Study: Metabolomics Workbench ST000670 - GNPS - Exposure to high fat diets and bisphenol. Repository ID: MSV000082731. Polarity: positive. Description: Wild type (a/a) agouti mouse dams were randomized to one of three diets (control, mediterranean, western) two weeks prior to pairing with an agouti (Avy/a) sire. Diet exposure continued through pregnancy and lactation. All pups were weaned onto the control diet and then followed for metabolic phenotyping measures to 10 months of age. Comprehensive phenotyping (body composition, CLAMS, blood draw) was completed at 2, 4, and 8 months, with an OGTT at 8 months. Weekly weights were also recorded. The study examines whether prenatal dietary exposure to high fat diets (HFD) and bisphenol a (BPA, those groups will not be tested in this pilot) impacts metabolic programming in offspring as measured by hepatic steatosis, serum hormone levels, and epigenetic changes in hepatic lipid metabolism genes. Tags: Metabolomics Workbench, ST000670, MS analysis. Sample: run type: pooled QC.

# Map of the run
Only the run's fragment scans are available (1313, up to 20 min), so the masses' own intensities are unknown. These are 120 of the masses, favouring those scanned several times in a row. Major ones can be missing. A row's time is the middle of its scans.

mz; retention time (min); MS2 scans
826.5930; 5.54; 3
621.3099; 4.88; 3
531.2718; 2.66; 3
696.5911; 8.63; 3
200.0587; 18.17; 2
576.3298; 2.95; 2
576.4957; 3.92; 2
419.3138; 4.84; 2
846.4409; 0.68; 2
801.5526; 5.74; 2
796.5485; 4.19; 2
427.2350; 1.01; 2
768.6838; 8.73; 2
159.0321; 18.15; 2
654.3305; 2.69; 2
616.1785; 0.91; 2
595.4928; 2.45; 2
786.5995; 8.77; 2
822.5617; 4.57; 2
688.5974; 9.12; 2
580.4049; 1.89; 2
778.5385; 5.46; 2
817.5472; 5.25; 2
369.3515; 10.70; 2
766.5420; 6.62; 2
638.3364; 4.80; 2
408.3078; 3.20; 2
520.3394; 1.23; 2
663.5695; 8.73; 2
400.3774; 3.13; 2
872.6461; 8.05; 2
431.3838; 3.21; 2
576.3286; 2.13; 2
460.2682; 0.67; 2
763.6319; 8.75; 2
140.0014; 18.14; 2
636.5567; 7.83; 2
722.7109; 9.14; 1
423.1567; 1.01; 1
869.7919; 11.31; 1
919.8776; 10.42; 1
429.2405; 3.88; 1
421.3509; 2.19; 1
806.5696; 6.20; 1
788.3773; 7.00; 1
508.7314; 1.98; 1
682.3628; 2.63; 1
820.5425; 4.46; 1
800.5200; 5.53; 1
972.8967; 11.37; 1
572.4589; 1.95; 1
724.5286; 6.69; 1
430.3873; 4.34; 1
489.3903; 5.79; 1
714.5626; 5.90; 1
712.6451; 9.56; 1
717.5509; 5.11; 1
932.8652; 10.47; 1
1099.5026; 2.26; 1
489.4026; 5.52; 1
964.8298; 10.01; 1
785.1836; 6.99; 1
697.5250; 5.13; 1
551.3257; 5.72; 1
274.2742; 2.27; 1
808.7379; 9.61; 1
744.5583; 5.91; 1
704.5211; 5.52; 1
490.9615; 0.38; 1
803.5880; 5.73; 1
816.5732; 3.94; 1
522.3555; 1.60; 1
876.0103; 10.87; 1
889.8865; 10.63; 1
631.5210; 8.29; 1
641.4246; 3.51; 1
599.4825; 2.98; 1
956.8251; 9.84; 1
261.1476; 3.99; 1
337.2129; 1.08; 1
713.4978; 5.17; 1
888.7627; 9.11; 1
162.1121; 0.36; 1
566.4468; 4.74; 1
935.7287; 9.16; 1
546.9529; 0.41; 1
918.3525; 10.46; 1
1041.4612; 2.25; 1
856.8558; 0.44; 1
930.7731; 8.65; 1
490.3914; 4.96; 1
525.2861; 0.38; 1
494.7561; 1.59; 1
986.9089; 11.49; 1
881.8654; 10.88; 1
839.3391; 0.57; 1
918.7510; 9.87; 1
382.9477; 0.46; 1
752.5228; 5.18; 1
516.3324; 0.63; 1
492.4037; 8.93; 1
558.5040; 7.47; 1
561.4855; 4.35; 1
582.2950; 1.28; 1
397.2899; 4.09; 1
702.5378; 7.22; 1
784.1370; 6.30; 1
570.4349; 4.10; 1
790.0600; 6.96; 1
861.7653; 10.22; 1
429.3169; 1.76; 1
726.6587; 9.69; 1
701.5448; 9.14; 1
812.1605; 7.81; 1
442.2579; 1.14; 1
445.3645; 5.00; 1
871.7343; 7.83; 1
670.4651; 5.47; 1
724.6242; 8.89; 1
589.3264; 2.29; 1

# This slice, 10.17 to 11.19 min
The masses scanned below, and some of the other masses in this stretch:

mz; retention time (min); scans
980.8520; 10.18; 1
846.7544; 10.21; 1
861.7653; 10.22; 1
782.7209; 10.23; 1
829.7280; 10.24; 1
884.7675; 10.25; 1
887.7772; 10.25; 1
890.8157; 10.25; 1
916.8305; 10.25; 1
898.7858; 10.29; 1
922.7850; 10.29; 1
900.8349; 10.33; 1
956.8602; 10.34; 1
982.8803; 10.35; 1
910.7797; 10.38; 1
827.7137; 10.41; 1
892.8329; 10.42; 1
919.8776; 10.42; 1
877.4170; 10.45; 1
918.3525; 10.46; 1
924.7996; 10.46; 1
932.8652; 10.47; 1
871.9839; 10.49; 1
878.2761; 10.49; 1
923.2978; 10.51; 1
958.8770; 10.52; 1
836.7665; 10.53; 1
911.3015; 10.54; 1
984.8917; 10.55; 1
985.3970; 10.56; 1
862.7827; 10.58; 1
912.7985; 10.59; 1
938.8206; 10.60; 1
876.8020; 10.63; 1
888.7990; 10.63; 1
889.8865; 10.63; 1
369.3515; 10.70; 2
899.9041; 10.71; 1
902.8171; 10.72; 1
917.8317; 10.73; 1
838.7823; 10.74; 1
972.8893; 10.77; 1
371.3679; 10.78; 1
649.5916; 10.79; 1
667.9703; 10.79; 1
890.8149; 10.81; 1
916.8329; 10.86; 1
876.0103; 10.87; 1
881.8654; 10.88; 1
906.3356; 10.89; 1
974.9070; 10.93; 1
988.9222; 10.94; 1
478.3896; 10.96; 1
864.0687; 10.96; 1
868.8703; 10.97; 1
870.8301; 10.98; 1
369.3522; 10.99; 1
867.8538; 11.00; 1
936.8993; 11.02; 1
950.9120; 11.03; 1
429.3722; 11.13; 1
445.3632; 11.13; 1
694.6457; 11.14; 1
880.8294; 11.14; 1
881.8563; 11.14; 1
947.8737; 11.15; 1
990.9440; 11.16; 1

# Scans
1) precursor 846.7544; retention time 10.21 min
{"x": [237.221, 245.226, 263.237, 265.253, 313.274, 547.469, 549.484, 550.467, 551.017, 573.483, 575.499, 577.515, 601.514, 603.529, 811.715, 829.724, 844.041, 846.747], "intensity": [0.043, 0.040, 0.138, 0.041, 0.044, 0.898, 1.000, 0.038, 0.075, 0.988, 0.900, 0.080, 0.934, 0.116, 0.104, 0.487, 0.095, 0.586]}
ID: triacylglycerol; TG 50:3; C53H96O6; [M+NH4]+.

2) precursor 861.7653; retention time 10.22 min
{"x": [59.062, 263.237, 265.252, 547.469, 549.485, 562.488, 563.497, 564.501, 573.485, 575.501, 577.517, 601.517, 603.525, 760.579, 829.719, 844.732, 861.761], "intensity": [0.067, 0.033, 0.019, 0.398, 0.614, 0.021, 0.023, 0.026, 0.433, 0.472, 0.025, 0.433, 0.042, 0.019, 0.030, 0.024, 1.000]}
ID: The ion is best explained as C53H101N2O6+.

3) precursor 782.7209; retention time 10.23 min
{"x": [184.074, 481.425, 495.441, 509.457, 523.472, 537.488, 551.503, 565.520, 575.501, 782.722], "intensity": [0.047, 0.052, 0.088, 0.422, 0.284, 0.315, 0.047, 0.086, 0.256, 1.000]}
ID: [M+NH4]+ of TG 45:0, C48H92O6 (rule-based lipid annotation).

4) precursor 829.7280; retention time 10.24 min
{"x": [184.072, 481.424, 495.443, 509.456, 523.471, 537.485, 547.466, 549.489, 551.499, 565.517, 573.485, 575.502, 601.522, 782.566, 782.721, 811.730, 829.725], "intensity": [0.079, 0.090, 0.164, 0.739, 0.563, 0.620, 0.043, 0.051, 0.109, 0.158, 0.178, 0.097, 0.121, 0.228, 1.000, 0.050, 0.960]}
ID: Elutes with scan 1, and the two masses fit one molecule, C53H96O6, as [M+NH4]+ there and [M+H]+ here. So this ion is probably C53H97O6+.

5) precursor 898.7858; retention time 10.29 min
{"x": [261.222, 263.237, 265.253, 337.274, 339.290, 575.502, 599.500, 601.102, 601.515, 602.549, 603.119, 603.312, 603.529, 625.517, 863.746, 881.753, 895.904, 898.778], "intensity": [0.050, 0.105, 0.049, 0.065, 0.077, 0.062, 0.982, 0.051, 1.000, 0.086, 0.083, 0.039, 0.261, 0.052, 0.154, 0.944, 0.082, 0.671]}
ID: Precursor ion composition C57H104NO6+; no structure assigned.

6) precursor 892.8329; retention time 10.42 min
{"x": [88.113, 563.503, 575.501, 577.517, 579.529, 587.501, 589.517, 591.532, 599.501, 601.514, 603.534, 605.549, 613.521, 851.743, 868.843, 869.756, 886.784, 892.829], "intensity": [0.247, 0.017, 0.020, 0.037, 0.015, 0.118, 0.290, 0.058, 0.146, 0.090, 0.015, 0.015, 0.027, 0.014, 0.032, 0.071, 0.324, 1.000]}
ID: Best ion formula, uncertain: C56H110NO6+. The call may need more than this one scan.

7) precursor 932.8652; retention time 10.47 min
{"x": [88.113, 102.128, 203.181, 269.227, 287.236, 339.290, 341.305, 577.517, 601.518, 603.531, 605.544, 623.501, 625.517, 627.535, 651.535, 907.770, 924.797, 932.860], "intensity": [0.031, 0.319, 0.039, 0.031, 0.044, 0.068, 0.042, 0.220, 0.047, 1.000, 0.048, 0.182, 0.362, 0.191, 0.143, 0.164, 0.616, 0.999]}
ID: Ion formula C59H114NO6+; adduct and structure open.

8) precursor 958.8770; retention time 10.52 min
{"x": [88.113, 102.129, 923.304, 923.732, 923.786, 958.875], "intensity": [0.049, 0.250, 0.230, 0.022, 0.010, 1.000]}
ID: Best ion formula, uncertain: C61H116NO6+. (p = 0.70)

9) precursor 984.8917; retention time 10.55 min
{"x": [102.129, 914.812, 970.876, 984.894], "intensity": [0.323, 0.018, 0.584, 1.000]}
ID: Best ion formula, uncertain: C63H118NO6+. (p = 0.81)

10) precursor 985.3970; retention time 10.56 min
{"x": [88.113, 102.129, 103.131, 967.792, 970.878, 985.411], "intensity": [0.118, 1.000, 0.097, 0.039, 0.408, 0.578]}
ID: By mass alone: 102.129 C6H16N+, 88.113 C5H14N+.

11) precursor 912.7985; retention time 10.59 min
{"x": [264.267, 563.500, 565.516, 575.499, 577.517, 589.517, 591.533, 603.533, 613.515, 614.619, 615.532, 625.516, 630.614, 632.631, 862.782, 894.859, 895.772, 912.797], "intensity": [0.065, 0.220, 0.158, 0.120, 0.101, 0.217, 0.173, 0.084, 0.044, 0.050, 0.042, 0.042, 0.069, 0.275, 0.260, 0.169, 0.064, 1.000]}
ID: Ion formula C58H106NO6+; adduct and structure open. (p = 0.99)

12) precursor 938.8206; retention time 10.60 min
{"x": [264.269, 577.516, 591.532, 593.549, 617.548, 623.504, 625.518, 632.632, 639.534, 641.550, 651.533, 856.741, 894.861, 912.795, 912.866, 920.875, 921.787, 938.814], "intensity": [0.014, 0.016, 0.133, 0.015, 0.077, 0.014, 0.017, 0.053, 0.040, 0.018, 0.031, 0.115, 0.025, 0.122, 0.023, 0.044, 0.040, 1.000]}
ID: Ion formula C60H108NO6+; adduct and structure open. (p = 0.99)

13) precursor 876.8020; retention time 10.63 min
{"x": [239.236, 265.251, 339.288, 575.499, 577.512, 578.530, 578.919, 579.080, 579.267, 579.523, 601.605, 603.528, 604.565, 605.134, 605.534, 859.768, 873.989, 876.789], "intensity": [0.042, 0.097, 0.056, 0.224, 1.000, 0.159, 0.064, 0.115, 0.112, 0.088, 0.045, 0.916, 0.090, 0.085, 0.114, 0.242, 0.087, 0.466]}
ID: Best ion formula, uncertain: C55H106NO6+. The call may need more than this one scan.

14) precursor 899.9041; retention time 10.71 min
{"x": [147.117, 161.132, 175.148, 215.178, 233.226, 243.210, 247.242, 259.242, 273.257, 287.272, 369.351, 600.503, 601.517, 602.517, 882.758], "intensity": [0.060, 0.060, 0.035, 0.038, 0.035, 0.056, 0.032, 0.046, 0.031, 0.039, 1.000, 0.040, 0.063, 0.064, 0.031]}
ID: By mass alone: 161.132 C12H17+, 147.117 C11H15+.

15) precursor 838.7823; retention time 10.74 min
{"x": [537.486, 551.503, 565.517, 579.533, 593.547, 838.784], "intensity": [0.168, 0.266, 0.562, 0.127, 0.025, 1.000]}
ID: Lipid: TG 49:0 (C52H100O6, [M+NH4]+).

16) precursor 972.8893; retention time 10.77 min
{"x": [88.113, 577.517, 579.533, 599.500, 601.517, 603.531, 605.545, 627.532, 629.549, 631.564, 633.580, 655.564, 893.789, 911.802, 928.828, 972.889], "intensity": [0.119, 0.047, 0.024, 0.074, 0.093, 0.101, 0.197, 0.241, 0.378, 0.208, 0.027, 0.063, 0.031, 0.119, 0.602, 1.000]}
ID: Best ion formula, uncertain: C62H118NO6+. (p = 0.60)

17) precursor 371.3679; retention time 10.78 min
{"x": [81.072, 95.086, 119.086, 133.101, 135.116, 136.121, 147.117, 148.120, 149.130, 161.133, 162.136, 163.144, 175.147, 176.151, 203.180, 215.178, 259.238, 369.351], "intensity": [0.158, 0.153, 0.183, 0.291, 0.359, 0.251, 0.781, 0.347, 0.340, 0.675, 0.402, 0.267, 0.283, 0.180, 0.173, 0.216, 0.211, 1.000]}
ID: By mass alone: 161.133 C12H17+, 147.117 C11H15+, 135.116 C10H15+, 133.101 C10H13+. Formula candidates: C27H47+ 0.52.

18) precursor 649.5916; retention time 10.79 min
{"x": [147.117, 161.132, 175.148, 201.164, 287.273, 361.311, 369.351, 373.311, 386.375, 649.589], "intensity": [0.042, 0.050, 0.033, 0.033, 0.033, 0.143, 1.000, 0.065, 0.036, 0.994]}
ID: A weak lead: CE 18:2, C45H76O2, [M+H]+. (p = 0.56)

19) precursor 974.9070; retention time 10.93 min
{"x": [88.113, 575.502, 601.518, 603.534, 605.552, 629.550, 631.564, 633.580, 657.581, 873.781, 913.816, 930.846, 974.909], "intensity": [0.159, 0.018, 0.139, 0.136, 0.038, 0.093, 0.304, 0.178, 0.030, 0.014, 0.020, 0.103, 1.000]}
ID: Ion formula C62H120NO6+; adduct and structure open. (p = 0.92)

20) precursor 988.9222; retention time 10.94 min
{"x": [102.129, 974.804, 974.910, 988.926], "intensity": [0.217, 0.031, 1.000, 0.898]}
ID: Best ion formula, uncertain: C63H122NO6+. (p = 0.60)

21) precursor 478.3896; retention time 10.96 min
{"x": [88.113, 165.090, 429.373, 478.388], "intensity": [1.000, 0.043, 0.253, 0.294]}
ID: Best ion formula, uncertain: C29H52NO4+. (p = 0.59)

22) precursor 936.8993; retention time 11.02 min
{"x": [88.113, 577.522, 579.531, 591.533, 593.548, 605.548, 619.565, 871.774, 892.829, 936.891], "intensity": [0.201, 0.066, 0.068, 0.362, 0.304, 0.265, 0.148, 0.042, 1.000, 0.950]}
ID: Ion formula C59H118NO6+; adduct and structure open. (p = 0.97)

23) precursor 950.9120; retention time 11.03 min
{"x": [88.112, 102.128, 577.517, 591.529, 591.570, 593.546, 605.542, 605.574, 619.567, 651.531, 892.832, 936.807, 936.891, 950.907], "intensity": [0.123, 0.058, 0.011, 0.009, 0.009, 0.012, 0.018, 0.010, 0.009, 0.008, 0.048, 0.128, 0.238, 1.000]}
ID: Best ion formula, uncertain: C60H120NO6+. (p = 0.77)

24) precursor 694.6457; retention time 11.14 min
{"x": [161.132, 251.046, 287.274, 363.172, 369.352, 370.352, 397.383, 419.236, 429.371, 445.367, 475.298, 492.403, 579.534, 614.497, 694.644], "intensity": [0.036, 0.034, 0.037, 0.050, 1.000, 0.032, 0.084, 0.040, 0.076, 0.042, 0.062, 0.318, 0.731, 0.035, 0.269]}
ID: CE 20:2, C47H80O2, [M+NH4]+; cholesteryl ester by its class-specific fragments.

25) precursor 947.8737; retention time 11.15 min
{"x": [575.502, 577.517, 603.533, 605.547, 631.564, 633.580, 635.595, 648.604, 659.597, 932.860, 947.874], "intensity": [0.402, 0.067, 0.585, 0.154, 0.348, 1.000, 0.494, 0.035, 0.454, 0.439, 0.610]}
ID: Ion formula C59H115N2O6+; adduct and structure open. This ion alone may not settle the call. (p = 0.92)

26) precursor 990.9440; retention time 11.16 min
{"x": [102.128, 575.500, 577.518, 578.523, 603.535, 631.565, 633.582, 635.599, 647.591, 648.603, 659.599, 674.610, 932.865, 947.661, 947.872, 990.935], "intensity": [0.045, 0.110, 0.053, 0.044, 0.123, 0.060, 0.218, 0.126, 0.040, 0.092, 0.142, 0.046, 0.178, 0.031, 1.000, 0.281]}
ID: Best ion formula, uncertain: C63H124NO6+.

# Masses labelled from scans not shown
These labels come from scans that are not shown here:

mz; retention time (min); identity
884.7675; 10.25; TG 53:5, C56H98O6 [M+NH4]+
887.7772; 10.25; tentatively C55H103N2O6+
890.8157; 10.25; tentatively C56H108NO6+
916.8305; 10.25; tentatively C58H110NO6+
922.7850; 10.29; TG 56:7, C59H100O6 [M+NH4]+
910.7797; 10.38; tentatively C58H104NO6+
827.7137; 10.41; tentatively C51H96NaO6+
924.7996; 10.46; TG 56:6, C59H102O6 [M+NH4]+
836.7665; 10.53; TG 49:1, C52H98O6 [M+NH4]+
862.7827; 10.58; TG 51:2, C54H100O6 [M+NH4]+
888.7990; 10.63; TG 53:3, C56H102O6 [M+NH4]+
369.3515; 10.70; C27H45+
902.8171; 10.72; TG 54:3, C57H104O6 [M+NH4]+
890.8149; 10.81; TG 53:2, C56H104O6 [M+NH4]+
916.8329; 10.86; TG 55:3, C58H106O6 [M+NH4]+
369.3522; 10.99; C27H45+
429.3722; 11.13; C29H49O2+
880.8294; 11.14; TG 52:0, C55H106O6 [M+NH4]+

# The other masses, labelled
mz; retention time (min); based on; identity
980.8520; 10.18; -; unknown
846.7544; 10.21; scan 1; TG 50:3, C53H96O6 [M+NH4]+
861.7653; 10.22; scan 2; C53H101N2O6+
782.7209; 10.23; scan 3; TG 45:0, C48H92O6 [M+NH4]+
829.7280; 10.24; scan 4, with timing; probably [M+H]+ of the molecule that gives 846.7544 (TG 50:3)
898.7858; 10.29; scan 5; C57H104NO6+
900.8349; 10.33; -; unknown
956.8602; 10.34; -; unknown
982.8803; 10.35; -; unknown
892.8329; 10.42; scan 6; tentatively C56H110NO6+
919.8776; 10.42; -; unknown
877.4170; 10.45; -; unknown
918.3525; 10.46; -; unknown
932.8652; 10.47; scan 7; probably C59H114NO6+
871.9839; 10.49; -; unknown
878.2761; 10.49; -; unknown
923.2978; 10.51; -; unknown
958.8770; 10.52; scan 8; tentatively C61H116NO6+
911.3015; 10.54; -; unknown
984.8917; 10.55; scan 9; tentatively C63H118NO6+
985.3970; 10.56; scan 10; unknown
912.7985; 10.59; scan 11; C58H106NO6+
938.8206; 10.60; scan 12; C60H108NO6+
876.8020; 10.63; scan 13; tentatively C55H106NO6+
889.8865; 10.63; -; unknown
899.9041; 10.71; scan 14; unknown
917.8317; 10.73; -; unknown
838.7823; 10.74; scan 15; TG 49:0, C52H100O6 [M+NH4]+
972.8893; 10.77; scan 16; tentatively C62H118NO6+
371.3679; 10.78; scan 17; unknown
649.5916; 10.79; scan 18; tentatively CE 18:2, C45H76O2 [M+H]+
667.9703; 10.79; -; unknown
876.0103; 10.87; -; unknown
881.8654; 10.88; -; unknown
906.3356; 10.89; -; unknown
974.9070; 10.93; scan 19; C62H120NO6+
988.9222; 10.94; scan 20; tentatively C63H122NO6+
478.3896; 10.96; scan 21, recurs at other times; tentatively C29H52NO4+ (perhaps background, or a peak's tail)
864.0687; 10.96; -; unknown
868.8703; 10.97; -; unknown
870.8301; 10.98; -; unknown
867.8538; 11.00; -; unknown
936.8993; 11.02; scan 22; C59H118NO6+
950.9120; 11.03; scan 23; tentatively C60H120NO6+
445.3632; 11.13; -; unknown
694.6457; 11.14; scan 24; CE 20:2, C47H80O2 [M+NH4]+
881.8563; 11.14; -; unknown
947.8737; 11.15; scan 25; probably C59H115N2O6+
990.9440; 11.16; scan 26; tentatively C63H124NO6+

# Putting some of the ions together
- At 10.21 min, 2 masses probably come from one molecule, TG 50:3 (C53H96O6): 846.7544 [M+NH4]+ and 829.7280 [M+H]+.